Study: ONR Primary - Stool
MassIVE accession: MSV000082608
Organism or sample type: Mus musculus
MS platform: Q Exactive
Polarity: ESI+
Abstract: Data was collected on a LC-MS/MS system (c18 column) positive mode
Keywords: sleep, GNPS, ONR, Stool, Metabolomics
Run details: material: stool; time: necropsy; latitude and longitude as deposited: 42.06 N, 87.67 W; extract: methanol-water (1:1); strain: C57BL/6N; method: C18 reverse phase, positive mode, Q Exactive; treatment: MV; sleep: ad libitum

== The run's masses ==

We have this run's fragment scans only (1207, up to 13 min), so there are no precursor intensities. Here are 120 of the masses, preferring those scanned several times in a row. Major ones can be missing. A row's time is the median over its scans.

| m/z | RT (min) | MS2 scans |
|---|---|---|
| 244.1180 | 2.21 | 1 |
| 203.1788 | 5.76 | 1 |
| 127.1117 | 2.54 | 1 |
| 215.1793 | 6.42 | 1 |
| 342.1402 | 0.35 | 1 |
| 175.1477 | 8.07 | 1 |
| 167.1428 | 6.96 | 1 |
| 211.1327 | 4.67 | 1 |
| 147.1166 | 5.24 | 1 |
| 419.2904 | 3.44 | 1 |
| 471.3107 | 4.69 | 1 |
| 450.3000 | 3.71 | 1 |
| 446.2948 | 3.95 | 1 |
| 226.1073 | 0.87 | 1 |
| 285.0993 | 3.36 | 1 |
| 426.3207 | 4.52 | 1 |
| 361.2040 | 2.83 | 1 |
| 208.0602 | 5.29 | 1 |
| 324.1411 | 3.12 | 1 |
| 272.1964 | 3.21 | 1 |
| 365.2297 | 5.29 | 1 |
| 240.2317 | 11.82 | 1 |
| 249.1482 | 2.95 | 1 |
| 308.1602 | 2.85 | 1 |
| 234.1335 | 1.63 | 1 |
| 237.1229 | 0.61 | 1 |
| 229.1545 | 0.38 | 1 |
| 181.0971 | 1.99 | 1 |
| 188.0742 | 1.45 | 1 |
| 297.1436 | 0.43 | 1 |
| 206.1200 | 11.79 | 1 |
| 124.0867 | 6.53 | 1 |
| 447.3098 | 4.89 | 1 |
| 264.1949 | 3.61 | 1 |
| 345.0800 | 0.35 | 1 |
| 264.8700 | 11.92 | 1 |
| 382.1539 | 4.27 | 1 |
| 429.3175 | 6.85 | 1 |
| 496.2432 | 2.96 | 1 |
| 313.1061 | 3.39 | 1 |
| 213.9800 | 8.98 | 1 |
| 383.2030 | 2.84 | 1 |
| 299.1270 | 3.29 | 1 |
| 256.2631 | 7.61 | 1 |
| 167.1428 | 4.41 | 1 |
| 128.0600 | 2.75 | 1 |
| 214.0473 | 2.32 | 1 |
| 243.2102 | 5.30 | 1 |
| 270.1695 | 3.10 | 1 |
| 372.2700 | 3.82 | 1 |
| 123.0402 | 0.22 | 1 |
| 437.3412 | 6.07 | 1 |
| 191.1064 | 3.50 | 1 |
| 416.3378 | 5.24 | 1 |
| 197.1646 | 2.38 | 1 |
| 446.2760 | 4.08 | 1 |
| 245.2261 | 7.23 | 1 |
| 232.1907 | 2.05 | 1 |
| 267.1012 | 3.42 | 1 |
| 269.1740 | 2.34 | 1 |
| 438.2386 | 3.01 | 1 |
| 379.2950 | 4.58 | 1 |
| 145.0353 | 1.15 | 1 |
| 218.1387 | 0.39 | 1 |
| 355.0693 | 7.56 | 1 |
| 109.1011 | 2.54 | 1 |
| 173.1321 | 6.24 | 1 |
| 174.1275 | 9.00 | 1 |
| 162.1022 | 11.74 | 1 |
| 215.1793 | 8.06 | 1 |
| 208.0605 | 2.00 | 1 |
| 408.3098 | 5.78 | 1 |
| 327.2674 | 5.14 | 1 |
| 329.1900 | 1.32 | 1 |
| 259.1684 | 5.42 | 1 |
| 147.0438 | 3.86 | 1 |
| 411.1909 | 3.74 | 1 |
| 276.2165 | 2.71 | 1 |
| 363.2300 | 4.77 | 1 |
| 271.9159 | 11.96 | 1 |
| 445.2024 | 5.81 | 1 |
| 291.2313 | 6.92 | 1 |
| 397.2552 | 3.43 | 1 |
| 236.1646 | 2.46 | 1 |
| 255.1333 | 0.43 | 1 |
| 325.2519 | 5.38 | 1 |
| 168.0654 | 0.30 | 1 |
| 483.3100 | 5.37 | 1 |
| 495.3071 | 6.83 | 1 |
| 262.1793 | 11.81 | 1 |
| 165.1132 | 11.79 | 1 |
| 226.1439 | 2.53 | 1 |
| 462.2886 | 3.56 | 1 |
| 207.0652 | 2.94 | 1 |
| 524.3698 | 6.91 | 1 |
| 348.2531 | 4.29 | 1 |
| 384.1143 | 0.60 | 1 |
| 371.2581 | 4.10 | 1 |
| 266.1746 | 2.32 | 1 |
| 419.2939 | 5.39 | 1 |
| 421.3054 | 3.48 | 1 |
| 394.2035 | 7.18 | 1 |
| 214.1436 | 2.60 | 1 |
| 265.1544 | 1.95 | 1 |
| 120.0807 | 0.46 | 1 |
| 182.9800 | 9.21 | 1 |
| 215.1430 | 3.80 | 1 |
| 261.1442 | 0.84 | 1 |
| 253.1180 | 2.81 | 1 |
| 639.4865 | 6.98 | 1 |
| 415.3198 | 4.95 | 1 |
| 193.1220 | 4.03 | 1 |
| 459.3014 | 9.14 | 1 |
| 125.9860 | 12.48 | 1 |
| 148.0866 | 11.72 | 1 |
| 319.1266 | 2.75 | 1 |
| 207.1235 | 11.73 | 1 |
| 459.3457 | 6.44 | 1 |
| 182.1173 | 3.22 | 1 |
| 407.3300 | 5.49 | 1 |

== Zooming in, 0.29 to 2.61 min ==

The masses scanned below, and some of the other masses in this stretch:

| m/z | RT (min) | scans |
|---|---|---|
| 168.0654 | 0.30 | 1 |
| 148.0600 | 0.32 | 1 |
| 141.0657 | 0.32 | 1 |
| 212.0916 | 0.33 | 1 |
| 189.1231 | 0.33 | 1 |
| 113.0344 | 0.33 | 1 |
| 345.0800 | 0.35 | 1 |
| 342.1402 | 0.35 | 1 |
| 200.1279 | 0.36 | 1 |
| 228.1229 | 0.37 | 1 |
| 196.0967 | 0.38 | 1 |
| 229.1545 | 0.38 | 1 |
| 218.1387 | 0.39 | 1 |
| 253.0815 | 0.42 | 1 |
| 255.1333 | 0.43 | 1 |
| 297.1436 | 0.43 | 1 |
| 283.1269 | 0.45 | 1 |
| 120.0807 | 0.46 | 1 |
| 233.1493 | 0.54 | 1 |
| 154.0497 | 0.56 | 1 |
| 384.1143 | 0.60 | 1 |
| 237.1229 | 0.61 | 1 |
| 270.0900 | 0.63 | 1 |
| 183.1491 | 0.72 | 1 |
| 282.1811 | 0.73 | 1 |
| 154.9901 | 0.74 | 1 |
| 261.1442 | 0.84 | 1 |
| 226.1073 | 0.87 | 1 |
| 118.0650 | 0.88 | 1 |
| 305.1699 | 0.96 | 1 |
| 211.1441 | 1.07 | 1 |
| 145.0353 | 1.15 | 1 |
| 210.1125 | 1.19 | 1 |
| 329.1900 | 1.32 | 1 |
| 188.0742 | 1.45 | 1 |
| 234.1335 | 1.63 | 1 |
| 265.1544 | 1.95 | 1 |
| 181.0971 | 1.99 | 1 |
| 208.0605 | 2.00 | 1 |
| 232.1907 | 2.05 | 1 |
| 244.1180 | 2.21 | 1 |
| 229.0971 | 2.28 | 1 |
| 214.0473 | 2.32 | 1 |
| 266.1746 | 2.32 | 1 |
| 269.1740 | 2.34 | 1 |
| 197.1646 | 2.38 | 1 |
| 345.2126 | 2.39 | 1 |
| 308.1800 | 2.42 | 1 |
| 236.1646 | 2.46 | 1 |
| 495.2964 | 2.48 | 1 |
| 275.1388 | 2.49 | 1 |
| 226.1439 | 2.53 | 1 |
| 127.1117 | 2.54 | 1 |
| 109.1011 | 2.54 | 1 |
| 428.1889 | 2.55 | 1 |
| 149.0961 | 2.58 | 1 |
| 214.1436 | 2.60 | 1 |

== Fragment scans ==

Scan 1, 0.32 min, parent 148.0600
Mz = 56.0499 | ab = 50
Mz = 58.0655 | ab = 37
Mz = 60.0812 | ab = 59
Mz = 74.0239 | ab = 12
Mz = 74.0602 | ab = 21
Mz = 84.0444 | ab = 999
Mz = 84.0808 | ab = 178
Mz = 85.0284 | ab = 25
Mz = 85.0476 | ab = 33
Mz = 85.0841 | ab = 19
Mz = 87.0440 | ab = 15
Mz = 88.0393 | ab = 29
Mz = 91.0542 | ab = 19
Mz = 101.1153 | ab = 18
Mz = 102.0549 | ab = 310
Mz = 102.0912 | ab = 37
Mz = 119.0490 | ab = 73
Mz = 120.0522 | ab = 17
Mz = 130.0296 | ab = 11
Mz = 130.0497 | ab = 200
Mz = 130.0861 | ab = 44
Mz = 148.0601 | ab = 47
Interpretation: Formula C5H9NO4, ion [M+H]+. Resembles glutamic acid (NC(CCC(=O)O)C(=O)O) but not peak for peak; possibly an isomer. Class: Organic acids and derivatives / Carboxylic acids and derivatives.
Peak assignments:
- 148.0601 C5H10NO4+ (precursor)
- 130.0497 C5H8NO3+ (H2O lost)
- 102.0549 C4H8NO2+ (CH2O2 lost)
- 85.0284 C4H5O2+ (CH5NO2 lost)
- 84.0444 C4H6NO+ (CH2O2 + H2O lost)
- 56.0499 C3H6N+ (C2H4O4 lost)

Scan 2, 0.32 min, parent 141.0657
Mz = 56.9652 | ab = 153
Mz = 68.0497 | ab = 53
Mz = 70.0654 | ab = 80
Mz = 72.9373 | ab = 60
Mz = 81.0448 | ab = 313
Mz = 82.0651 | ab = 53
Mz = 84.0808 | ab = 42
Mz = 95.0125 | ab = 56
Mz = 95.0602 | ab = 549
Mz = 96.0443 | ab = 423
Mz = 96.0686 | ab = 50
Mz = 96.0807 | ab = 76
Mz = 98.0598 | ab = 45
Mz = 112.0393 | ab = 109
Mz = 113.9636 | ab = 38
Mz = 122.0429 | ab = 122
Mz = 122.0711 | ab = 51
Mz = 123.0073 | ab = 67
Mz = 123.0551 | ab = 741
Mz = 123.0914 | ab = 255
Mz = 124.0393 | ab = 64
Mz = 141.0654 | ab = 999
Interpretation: Likely formula C6H8N2O2 ([M+H]+, ion C6H9N2O2+).
Peak assignments:
- 141.0654 C6H9N2O2+ (precursor)
- 124.0393 C6H6NO2+ (NH3 lost)
- 123.0551 C6H7N2O+ (H2O lost)
- 112.0393 C5H6NO2+ (CH3N lost)
- 98.0598 C5H8NO+ (HNCO lost)
- 96.0443 C5H6NO+ (CH3NO lost)
- 95.0602 C5H7N2+ (CH2O2 lost)
- 95.0125 C5H3O2+ (CH6N2 lost)
- 82.0651 C5H8N+ (CHNO2 lost)
- 81.0448 C4H5N2+ (C2H4O2 lost)
- 70.0654 C4H8N+ (C2HNO2 lost)
- 68.0497 C4H6N+ (C2H3NO2 lost)
Structure candidates for C6H8N2O2 [M+H]+, most likely first:
- 29% imidazole propionate, O=C(O)CCc1c[nH]cn1
- 4% 2-(1,2-dihydropyrazin-2-yl)acetic acid, O=C(O)CC1C=NC=CN1
- 67% other

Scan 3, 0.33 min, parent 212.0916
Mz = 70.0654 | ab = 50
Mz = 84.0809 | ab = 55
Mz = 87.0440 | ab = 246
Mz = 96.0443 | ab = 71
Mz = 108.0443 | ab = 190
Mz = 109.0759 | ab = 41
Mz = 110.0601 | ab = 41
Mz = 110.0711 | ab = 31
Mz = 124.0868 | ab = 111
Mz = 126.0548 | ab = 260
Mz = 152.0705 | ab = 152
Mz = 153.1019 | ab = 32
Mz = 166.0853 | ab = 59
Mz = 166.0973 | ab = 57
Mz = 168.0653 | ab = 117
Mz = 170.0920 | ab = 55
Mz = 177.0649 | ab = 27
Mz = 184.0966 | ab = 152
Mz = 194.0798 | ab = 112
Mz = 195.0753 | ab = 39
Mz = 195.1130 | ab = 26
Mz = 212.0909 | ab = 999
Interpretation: Ion formula C10H14NO4+; adduct and structure open.
Peak assignments:
- 212.0909 C10H14NO4+ (precursor)
- 184.0966 C9H14NO3+ (CO lost)
- 168.0653 C8H10NO3+ (C2H4O lost)
- 166.0853 C9H12NO2+ (CH2O2 lost)
- 152.0705 C8H10NO2+ (C2H4O2 lost)
- 126.0548 C6H8NO2+ (C4H6O2 lost)
- 110.0601 C6H8NO+
- 108.0443 C6H6NO+
- 96.0443 C5H6NO+
- 87.0440 C4H7O2+
- 84.0809 C5H10N+
- 70.0654 C4H8N+

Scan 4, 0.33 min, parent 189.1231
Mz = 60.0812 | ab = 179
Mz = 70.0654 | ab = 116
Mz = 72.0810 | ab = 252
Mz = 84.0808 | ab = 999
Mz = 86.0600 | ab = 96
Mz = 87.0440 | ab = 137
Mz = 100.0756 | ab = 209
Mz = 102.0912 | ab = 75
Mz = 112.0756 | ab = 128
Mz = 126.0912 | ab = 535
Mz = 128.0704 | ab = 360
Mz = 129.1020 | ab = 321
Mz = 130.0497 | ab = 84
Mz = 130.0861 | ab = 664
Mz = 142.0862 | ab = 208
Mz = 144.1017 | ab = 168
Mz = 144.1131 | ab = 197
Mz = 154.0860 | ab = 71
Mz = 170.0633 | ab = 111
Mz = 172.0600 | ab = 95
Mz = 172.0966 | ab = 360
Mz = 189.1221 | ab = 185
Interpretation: Likely formula C8H16N2O3 ([M+H]+, ion C8H17N2O3+).
Peak assignments:
- 189.1221 C8H17N2O3+ (precursor)
- 172.0966 C8H14NO3+ (NH3 lost)
- 154.0860 C8H12NO2+ (H2O + NH3 lost)
- 144.1017 C7H14NO2+ (CH3NO lost)
- 142.0862 C7H12NO2+ (CH5NO lost)
- 130.0861 C6H12NO2+ (C2H5NO lost)
- 130.0497 C5H8NO3+ (C3H9N lost)
- 129.1020 C6H13N2O+ (C2H4O2 lost)
- 128.0704 C6H10NO2+ (C2H7NO lost)
- 126.0912 C7H12NO+ (CH5NO2 lost)
- 112.0756 C6H10NO+ (C2H7NO2 lost)
- 102.0912 C5H12NO+ (C3H5NO2 lost)
- 100.0756 C5H10NO+ (C3H7NO2 lost)
- 87.0440 C4H7O2+
- 86.0600 C4H8NO+
- 84.0808 C5H10N+
- 72.0810 C4H10N+
- 70.0654 C4H8N+
- 60.0812 C3H10N+
Structure candidates for C8H16N2O3 [M+H]+, most likely first:
- 11% N-alpha-acetyllysine, CC(=O)NC(CCCCN)C(=O)O
- 89% other

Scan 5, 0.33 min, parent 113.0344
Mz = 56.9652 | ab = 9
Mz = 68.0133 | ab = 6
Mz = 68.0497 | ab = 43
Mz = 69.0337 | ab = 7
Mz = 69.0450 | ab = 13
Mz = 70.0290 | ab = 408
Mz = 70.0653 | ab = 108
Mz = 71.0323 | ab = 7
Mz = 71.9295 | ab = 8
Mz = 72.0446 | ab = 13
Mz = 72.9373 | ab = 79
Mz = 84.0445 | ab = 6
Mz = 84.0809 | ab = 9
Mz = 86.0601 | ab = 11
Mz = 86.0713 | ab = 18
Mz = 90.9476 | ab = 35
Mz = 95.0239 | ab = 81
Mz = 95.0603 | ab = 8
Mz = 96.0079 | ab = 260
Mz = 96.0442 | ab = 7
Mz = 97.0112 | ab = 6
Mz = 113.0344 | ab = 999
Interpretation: [M+H]+, C4H4N2O2, O=c1cc[nH]c(=O)[nH]1, Uracil [level 2]. Class: Organoheterocyclic compounds / Diazines.
Peak assignments:
- 113.0344 C4H5N2O2+ (precursor)
- 96.0079 C4H2NO2+ (NH3 lost)
- 95.0239 C4H3N2O+ (H2O lost)
- 70.0290 C3H4NO+ (HNCO lost)
- 69.0450 C3H5N2+ (CO2 lost)
- 68.0133 C3H2NO+ (CH3NO lost)

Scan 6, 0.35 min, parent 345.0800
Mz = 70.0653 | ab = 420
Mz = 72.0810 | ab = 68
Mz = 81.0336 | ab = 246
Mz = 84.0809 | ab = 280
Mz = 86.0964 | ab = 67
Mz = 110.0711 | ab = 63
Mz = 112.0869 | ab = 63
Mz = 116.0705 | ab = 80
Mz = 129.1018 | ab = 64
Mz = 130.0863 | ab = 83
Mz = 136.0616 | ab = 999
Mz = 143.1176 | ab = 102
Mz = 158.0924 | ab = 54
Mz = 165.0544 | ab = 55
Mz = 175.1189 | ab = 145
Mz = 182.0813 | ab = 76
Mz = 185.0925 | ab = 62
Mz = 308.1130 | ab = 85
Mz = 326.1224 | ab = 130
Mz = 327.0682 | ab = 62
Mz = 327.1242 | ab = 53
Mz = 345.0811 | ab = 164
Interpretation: Fragments with one fitting formula: 158.0924 C6H12N3O2+, 143.1176 C7H15N2O+, 136.0616 C5H6N5+, 130.0863 C6H12NO2+, 116.0705 C5H10NO2+, 112.0869 C5H10N3+, 110.0711 C5H8N3+, 86.0964 C5H12N+, 84.0809 C5H10N+, 81.0336 C5H5O+, 72.0810 C4H10N+, 70.0653 C4H8N+. Formula: undetermined. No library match.

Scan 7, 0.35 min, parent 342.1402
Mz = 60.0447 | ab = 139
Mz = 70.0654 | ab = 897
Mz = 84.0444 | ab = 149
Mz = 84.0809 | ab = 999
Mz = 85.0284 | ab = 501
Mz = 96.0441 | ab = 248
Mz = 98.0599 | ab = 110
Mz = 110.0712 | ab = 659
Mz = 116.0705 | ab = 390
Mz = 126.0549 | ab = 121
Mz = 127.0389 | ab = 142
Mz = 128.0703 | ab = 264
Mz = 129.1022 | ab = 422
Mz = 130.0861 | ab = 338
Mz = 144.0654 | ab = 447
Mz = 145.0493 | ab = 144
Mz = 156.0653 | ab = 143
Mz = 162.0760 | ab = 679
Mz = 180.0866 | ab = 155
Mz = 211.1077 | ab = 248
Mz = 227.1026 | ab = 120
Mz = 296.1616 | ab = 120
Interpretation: Likely formula C12H23NO10 ([M+H]+, ion C12H24NO10+). A better scan would help confirm this.
Peak assignments:
- 180.0866 C6H14NO5+
- 162.0760 C6H12NO4+
- 156.0653 C7H10NO3+
- 145.0493 C6H9O4+
- 144.0654 C6H10NO3+
- 130.0861 C6H12NO2+
- 128.0703 C6H10NO2+
- 127.0389 C6H7O3+
- 126.0549 C6H8NO2+
- 116.0705 C5H10NO2+
- 98.0599 C5H8NO+
- 96.0441 C5H6NO+
- 85.0284 C4H5O2+
- 84.0809 C5H10N+
- 84.0444 C4H6NO+
- 70.0654 C4H8N+
- 60.0447 C2H6NO+

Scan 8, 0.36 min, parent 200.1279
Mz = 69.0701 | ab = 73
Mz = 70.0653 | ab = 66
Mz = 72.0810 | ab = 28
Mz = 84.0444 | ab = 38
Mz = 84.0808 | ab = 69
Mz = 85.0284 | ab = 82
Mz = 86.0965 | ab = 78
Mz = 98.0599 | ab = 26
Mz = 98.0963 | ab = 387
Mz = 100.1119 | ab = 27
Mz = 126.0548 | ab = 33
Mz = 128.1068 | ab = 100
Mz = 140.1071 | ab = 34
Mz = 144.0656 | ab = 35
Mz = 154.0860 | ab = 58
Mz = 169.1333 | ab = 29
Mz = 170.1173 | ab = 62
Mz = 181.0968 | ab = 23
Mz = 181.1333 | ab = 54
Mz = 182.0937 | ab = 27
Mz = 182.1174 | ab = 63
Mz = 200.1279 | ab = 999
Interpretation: Ion formula C10H18NO3+; adduct and structure open.
Peak assignments:
- 200.1279 C10H18NO3+ (precursor)
- 182.1174 C10H16NO2+ (H2O lost)
- 170.1173 C9H16NO2+ (CH2O lost)
- 154.0860 C8H12NO2+ (C2H6O lost)
- 144.0656 C6H10NO3+ (C4H8 lost)
- 140.1071 C8H14NO+ (C2H4O2 lost)
- 128.1068 C7H14NO+ (C3H4O2 lost)
- 126.0548 C6H8NO2+ (C4H10O lost)
- 100.1119 C6H14N+
- 98.0963 C6H12N+
- 98.0599 C5H8NO+
- 86.0965 C5H12N+
- 85.0284 C4H5O2+
- 84.0808 C5H10N+
- 84.0444 C4H6NO+
- 72.0810 C4H10N+
- 70.0653 C4H8N+
- 69.0701 C5H9+

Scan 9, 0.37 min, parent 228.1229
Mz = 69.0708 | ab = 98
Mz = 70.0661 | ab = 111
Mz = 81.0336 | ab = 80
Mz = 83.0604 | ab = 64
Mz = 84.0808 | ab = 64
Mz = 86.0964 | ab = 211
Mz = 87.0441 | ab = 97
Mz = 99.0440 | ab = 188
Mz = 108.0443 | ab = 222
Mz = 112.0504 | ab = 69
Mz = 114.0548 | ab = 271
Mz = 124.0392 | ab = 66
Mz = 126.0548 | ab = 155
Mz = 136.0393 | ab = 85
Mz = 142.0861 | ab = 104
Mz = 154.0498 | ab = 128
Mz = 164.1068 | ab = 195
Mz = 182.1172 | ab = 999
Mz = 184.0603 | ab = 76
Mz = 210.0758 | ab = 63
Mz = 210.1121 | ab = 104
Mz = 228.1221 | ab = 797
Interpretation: Ion formula C11H18NO4+; adduct and structure open. Likely class: Carboxylic acids and derivatives.
Peak assignments:
- 228.1221 C11H18NO4+ (precursor)
- 210.1121 C11H16NO3+ (H2O lost)
- 184.0603 C8H10NO4+ (C3H8 lost)
- 182.1172 C10H16NO2+ (CH2O2 lost)
- 164.1068 C10H14NO+ (CH2O2 + H2O lost)
- 154.0498 C7H8NO3+ (C4H10O lost)
- 142.0861 C7H12NO2+ (C4H6O2 lost)
- 126.0548 C6H8NO2+
- 124.0392 C6H6NO2+
- 114.0548 C5H8NO2+
- 108.0443 C6H6NO+
- 99.0440 C5H7O2+
- 87.0441 C4H7O2+
- 86.0964 C5H12N+
- 84.0808 C5H10N+
- 81.0336 C5H5O+

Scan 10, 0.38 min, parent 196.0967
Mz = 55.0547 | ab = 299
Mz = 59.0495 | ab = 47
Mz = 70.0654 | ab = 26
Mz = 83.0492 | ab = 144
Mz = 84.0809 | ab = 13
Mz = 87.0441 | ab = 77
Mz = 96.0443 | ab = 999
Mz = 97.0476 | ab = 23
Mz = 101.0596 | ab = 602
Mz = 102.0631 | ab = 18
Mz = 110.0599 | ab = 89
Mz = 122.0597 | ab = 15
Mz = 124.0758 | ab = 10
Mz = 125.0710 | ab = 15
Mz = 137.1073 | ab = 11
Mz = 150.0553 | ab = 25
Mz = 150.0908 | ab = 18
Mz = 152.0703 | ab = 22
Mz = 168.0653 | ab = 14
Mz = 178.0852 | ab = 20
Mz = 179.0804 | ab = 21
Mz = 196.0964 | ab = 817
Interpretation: Ion formula C10H14NO3+; adduct and structure open.
Peak assignments:
- 196.0964 C10H14NO3+ (precursor)
- 110.0599 C6H8NO+ (C4H6O2 lost)
- 101.0596 C5H9O2+ (C5H5NO lost)
- 96.0443 C5H6NO+
- 87.0441 C4H7O2+
- 83.0492 C5H7O+
- 59.0495 C3H7O+
- 55.0547 C4H7+
Structure candidates for C10H13NO3 [M+H]+, most likely first:
- 14% 5-(4-oxo-1-pyridinyl)pentanoic acid, O=C(O)CCCCn1ccc(=O)cc1
- 3% O=C([O-])CCCC[n+]1cccc(O)c1 (in silico)
- 83% other

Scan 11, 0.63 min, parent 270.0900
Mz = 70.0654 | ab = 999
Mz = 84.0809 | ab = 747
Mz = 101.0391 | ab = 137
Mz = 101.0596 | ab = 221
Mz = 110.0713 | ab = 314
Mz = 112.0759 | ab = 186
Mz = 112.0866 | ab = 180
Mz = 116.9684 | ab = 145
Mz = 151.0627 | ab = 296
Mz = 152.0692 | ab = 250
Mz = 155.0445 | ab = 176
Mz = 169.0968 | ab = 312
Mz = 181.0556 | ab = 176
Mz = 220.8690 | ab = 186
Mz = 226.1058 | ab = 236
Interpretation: Candidate ion formulas, none certain: C11H16N3O3S+, score 0.88. If right, neutral C11H15N3O3S, [M+H]+. Under C11H16N3O3S+: assigned ions: 169.0968 C8H13N2O2+, 155.0445 C6H7N2O3+, 112.0866 C5H10N3+, 112.0759 C6H10NO+, 110.0713 C5H8N3+, 101.0596 C5H9O2+, 101.0391 C8H5+, 84.0809 C5H10N+, 70.0654 C4H8N+. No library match.

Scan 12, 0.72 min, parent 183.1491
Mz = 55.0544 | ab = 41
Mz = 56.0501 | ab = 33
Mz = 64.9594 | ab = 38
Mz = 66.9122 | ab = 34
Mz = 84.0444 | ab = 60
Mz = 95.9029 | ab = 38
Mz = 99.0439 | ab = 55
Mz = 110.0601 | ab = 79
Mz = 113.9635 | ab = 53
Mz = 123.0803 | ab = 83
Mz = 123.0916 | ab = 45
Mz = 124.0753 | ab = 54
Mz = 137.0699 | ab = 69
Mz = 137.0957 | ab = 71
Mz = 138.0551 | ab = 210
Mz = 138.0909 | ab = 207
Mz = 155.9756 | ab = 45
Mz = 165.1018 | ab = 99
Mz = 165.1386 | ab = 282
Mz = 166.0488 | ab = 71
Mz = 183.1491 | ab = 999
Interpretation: Ion formula probably C10H19N2O+.
Peak assignments:
- 183.1491 C10H19N2O+ (precursor)
- 165.1386 C10H17N2+ (H2O lost)
- 138.0909 C8H12NO+ (C2H7N lost)
- 137.0957 C9H13O+ (CH6N2 lost)
- 124.0753 C7H10NO+ (C3H9N lost)
- 123.0916 C7H11N2+ (C3H8O lost)
- 123.0803 C8H11O+ (C2H8N2 lost)
- 110.0601 C6H8NO+ (C4H11N lost)
- 84.0444 C4H6NO+ (C6H13N lost)
- 56.0501 C3H6N+
- 55.0544 C4H7+

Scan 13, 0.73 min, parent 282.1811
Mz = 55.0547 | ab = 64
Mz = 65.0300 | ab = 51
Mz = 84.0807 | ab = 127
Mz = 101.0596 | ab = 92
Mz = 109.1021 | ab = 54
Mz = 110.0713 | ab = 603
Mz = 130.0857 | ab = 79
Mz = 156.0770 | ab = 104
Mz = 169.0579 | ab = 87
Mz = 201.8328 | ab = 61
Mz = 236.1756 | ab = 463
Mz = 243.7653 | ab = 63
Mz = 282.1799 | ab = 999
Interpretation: [M+H]+ of C14H23N3O3; probably 3-(1H-imidazol-5-yl)-2-(octanoylamino)propanoic acid, CCCCCCCC(=O)NC(Cc1cnc[nH]1)C(=O)O or a near isomer. Likely class: Carboxylic acids and derivatives.
Peak assignments:
- 282.1799 C14H24N3O3+ (precursor)
- 236.1756 C13H22N3O+ (CH2O2 lost)
- 156.0770 C6H10N3O2+
- 130.0857 C6H12NO2+
- 110.0713 C5H8N3+
- 101.0596 C5H9O2+
- 84.0807 C5H10N+
- 55.0547 C4H7+
Structure candidates for C14H23N3O3 [M+H]+, most likely first:
- 21% 3-(1H-imidazol-5-yl)-2-(octanoylamino)propanoic acid, CCCCCCCC(=O)NC(Cc1cnc[nH]1)C(=O)O
- 79% other

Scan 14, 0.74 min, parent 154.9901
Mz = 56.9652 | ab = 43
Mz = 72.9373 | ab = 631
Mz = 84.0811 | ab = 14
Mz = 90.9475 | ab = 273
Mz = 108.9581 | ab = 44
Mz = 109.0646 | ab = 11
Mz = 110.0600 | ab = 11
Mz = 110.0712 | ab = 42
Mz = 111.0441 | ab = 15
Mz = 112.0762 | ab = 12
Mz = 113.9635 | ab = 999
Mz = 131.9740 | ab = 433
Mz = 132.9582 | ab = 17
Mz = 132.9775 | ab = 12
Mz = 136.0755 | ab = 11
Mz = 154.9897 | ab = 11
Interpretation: Likely inorganic or metal-containing ion.

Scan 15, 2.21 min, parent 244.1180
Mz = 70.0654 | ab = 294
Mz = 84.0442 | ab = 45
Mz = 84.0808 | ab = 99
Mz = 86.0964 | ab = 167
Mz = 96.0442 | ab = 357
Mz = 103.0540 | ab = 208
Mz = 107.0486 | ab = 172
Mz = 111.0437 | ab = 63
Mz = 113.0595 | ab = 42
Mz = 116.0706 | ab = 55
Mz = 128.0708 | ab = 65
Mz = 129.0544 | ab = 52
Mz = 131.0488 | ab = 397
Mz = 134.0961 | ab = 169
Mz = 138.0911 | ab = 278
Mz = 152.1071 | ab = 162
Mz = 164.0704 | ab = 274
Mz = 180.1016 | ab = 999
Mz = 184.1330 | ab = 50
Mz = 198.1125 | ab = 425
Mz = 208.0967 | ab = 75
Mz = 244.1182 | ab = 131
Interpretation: Ion formula probably C11H18NO5+. The call may need more than this one scan.
Peak assignments:
- 244.1182 C11H18NO5+ (precursor)
- 208.0967 C11H14NO3+ (2 H2O lost)
- 198.1125 C10H16NO3+ (CH2O2 lost)
- 180.1016 C10H14NO2+ (CH2O2 + H2O lost)
- 164.0704 C9H10NO2+
- 152.1071 C9H14NO+ (C2H4O4 lost)
- 138.0911 C8H12NO+
- 134.0961 C9H12N+
- 131.0488 C9H7O+
- 129.0544 C6H9O3+
- 128.0708 C6H10NO2+
- 116.0706 C5H10NO2+
- 113.0595 C6H9O2+
- 111.0437 C6H7O2+
- 107.0486 C7H7O+
- 103.0540 C8H7+
- 96.0442 C5H6NO+
- 86.0964 C5H12N+
- 84.0808 C5H10N+
- 84.0442 C4H6NO+
- 70.0654 C4H8N+

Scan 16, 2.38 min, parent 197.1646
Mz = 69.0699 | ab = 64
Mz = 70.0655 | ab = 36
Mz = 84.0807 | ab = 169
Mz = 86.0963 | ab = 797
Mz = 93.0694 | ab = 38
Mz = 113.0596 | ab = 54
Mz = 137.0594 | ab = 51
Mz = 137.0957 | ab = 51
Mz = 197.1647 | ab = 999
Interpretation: Ion formula C11H21N2O+; adduct and structure open.
Peak assignments:
- 197.1647 C11H21N2O+ (precursor)
- 137.0957 C9H13O+ (C2H8N2 lost)
- 93.0694 C7H9+
- 86.0963 C5H12N+
- 84.0807 C5H10N+
- 70.0655 C4H8N+
- 69.0699 C5H9+

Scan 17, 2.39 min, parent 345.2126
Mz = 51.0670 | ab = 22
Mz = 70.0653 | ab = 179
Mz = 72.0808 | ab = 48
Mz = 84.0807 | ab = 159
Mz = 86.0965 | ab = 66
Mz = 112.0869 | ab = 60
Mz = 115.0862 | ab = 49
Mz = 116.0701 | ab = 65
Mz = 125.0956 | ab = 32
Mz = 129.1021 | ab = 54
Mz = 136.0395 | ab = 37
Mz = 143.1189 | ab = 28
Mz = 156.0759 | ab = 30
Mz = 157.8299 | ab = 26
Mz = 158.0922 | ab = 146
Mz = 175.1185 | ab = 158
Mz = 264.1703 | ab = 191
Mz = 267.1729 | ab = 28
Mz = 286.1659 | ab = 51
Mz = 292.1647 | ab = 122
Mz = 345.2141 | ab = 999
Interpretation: Likely formula C15H28N4O5 ([M+H]+, ion C15H29N4O5+). Likely class: Carboxylic acids and derivatives.
Peak assignments:
- 345.2141 C15H29N4O5+ (precursor)
- 292.1647 C15H22N3O3+ (2 H2O + NH3 lost)
- 286.1659 C14H24NO5+ (CH5N3 lost)
- 264.1703 C14H22N3O2+
- 175.1185 C6H15N4O2+
- 158.0922 C6H12N3O2+
- 156.0759 C6H10N3O2+
- 136.0395 C7H6NO2+
- 129.1021 C6H13N2O+
- 125.0956 C8H13O+
- 116.0701 C5H10NO2+
- 115.0862 C5H11N2O+
- 112.0869 C5H10N3+
- 86.0965 C5H12N+
- 84.0807 C5H10N+
- 72.0808 C4H10N+
- 70.0653 C4H8N+
Structure candidates for C15H28N4O5 [M+H]+, most likely first:
- 18% N=C(N)NCCCC(NC(=O)CCCCCCCC(=O)O)C(=O)O (in silico)
- 82% other

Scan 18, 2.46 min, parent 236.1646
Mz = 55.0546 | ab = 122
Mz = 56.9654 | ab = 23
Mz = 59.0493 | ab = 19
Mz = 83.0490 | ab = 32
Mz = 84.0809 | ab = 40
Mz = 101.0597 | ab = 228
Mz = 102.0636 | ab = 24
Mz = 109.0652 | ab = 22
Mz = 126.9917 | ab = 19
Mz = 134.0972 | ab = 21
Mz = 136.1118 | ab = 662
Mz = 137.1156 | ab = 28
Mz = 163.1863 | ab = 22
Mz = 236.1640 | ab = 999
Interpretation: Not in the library, but it fragments like 5-Aminovaleric acid betaine (C[N+](C)(C)CCCCC(=O)[O-]) offset by +76.0313 = +C6H4. That gives C14H21NO2 ([M+H]+). The link is tentative.
Peak assignments:
- 236.1640 C14H22NO2+ (precursor)
- 136.1118 C9H14N+
- 101.0597 C5H9O2+
- 83.0490 C5H7O+
- 59.0493 C3H7O+
- 55.0546 C4H7+

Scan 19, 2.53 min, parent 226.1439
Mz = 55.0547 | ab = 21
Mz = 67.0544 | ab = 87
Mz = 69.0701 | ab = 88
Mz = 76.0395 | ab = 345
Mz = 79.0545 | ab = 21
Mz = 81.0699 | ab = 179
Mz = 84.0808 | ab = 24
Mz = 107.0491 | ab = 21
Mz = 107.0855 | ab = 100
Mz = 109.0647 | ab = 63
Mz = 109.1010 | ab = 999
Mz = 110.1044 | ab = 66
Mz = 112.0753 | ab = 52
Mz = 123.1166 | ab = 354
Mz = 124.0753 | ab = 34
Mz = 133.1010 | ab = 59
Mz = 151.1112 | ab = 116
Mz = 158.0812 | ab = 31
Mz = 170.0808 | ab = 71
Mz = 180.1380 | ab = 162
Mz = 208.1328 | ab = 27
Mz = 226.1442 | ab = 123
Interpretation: Ion formula C12H20NO3+; adduct and structure open. Likely class: Carboxylic acids and derivatives.
Peak assignments:
- 226.1442 C12H20NO3+ (precursor)
- 180.1380 C11H18NO+ (CH2O2 lost)
- 170.0808 C8H12NO3+ (C4H8 lost)
- 151.1112 C10H15O+ (C2H5NO2 lost)
- 133.1010 C10H13+ (C2H7NO3 lost)
- 123.1166 C9H15+
- 112.0753 C6H10NO+
- 109.1010 C8H13+
- 109.0647 C7H9O+
- 107.0855 C8H11+
- 81.0699 C6H9+
- 76.0395 C2H6NO2+
- 69.0701 C5H9+
- 67.0544 C5H7+

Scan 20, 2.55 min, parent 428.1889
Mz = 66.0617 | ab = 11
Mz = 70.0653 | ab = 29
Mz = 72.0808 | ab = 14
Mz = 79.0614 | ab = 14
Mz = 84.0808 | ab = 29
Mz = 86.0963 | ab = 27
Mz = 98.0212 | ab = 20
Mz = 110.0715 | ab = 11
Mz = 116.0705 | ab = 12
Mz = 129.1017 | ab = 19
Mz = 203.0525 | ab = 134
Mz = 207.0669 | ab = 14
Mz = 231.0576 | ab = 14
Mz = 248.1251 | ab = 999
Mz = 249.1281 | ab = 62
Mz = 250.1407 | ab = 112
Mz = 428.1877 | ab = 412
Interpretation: Likely formula C18H31NO9 ([M+Na]+, ion C18H31NNaO9+).
Peak assignments:
- 428.1877 C18H31NNaO9+ (precursor)
- 250.1407 C12H21NNaO3+
- 248.1251 C12H19NNaO3+
- 203.0525 C6H12NaO6+

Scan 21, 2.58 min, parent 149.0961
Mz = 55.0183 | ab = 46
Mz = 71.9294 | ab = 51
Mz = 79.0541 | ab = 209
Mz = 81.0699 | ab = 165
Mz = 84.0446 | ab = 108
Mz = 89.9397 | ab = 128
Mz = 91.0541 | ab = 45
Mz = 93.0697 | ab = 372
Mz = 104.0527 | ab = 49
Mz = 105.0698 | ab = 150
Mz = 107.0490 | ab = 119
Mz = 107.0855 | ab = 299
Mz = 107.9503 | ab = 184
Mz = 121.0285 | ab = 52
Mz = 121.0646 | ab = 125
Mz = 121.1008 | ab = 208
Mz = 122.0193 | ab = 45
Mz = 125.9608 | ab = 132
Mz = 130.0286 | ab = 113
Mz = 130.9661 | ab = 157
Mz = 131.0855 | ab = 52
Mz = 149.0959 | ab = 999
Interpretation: Ion formula C10H13O+; adduct and structure open.
Peak assignments:
- 149.0959 C10H13O+ (precursor)
- 131.0855 C10H11+ (H2O lost)
- 121.1008 C9H13+ (CO lost)
- 121.0646 C8H9O+ (C2H4 lost)
- 107.0855 C8H11+ (C2H2O lost)
- 107.0490 C7H7O+ (C3H6 lost)
- 105.0698 C8H9+ (C2H4O lost)
- 93.0697 C7H9+ (C3H4O lost)
- 91.0541 C7H7+ (C3H6O lost)
- 81.0699 C6H9+ (C4H4O lost)
- 79.0541 C6H7+ (C4H6O lost)
- 55.0183 C3H3O+ (C7H10 lost)
Structure candidates for C10H14O2 [M+H-H2O]+, most likely first:
- 4% 4-cyclohexa-1,5-dien-1-ylbutanoic acid, O=C(O)CCCC1=CCCC=C1
- 96% other

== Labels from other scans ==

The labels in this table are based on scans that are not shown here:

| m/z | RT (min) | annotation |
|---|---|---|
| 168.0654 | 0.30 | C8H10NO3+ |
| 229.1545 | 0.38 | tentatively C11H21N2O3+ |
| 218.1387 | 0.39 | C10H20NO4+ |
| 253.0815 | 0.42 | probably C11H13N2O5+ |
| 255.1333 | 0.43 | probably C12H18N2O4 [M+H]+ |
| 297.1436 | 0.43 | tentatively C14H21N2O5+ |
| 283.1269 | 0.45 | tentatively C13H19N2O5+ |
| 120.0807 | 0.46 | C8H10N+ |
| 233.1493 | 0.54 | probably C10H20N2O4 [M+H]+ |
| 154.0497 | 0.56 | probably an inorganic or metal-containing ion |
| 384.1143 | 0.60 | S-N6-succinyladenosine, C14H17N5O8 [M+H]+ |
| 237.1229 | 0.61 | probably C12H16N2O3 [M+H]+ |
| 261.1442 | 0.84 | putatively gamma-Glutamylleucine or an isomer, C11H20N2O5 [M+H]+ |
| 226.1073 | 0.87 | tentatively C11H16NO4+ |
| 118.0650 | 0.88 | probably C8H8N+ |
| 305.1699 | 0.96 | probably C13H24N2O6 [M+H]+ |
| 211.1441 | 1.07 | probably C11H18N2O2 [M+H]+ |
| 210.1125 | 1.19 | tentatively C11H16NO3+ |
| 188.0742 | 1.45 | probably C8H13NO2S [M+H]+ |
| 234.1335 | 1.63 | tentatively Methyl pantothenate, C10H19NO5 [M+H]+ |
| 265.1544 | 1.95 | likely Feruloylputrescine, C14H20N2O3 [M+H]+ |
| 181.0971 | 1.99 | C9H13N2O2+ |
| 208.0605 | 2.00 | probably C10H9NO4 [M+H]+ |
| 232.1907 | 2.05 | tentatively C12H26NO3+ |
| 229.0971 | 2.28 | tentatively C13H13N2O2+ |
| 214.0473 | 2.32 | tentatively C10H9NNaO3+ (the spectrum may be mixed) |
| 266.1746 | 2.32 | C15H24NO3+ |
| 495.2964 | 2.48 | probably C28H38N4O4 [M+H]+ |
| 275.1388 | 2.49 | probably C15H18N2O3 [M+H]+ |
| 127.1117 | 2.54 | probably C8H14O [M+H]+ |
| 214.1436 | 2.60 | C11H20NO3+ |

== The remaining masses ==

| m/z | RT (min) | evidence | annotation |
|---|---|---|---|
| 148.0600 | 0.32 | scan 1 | tentatively glutamic acid or an isomer, C5H9NO4 [M+H]+ |
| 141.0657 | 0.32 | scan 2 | probably C6H8N2O2 [M+H]+ |
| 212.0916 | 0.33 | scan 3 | C10H14NO4+ |
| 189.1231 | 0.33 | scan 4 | probably C8H16N2O3 [M+H]+ |
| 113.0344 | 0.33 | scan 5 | putatively Uracil, C4H4N2O2 [M+H]+ |
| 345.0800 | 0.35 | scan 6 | unknown |
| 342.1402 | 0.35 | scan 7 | probably C12H23NO10 [M+H]+ |
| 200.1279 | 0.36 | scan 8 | C10H18NO3+ |
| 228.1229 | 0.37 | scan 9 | C11H18NO4+ |
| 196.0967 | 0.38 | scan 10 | C10H14NO3+ |
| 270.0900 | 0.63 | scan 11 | unknown |
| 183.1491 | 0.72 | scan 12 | tentatively C10H19N2O+ |
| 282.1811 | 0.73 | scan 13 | likely 3-(1H-imidazol-5-yl)-2-(octanoylamino)propanoic acid or an isomer, C14H23N3O3 [M+H]+ |
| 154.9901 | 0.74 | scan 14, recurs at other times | probably an inorganic or metal-containing ion (perhaps background, or a peak's tail) |
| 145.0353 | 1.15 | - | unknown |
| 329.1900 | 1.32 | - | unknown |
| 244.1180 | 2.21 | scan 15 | tentatively C11H18NO5+ |
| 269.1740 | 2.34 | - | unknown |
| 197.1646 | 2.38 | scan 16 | C11H21N2O+ |
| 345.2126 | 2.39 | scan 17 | probably C15H28N4O5 [M+H]+ |
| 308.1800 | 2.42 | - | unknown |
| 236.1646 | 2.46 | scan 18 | probably C14H21NO2 [M+H]+ |
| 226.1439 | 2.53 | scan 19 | C12H20NO3+ |
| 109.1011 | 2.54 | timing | probably [M+H-H2O]+ of the molecule that gives 127.1117 (C8H14O) |
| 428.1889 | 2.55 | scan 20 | probably C18H31NO9 [M+Na]+ |
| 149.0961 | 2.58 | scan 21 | C10H13O+ |

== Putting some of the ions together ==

- At 2.54 min, 2 masses probably come from one molecule, C8H14O: 127.1117 [M+H]+ and 109.1011 [M+H-H2O]+.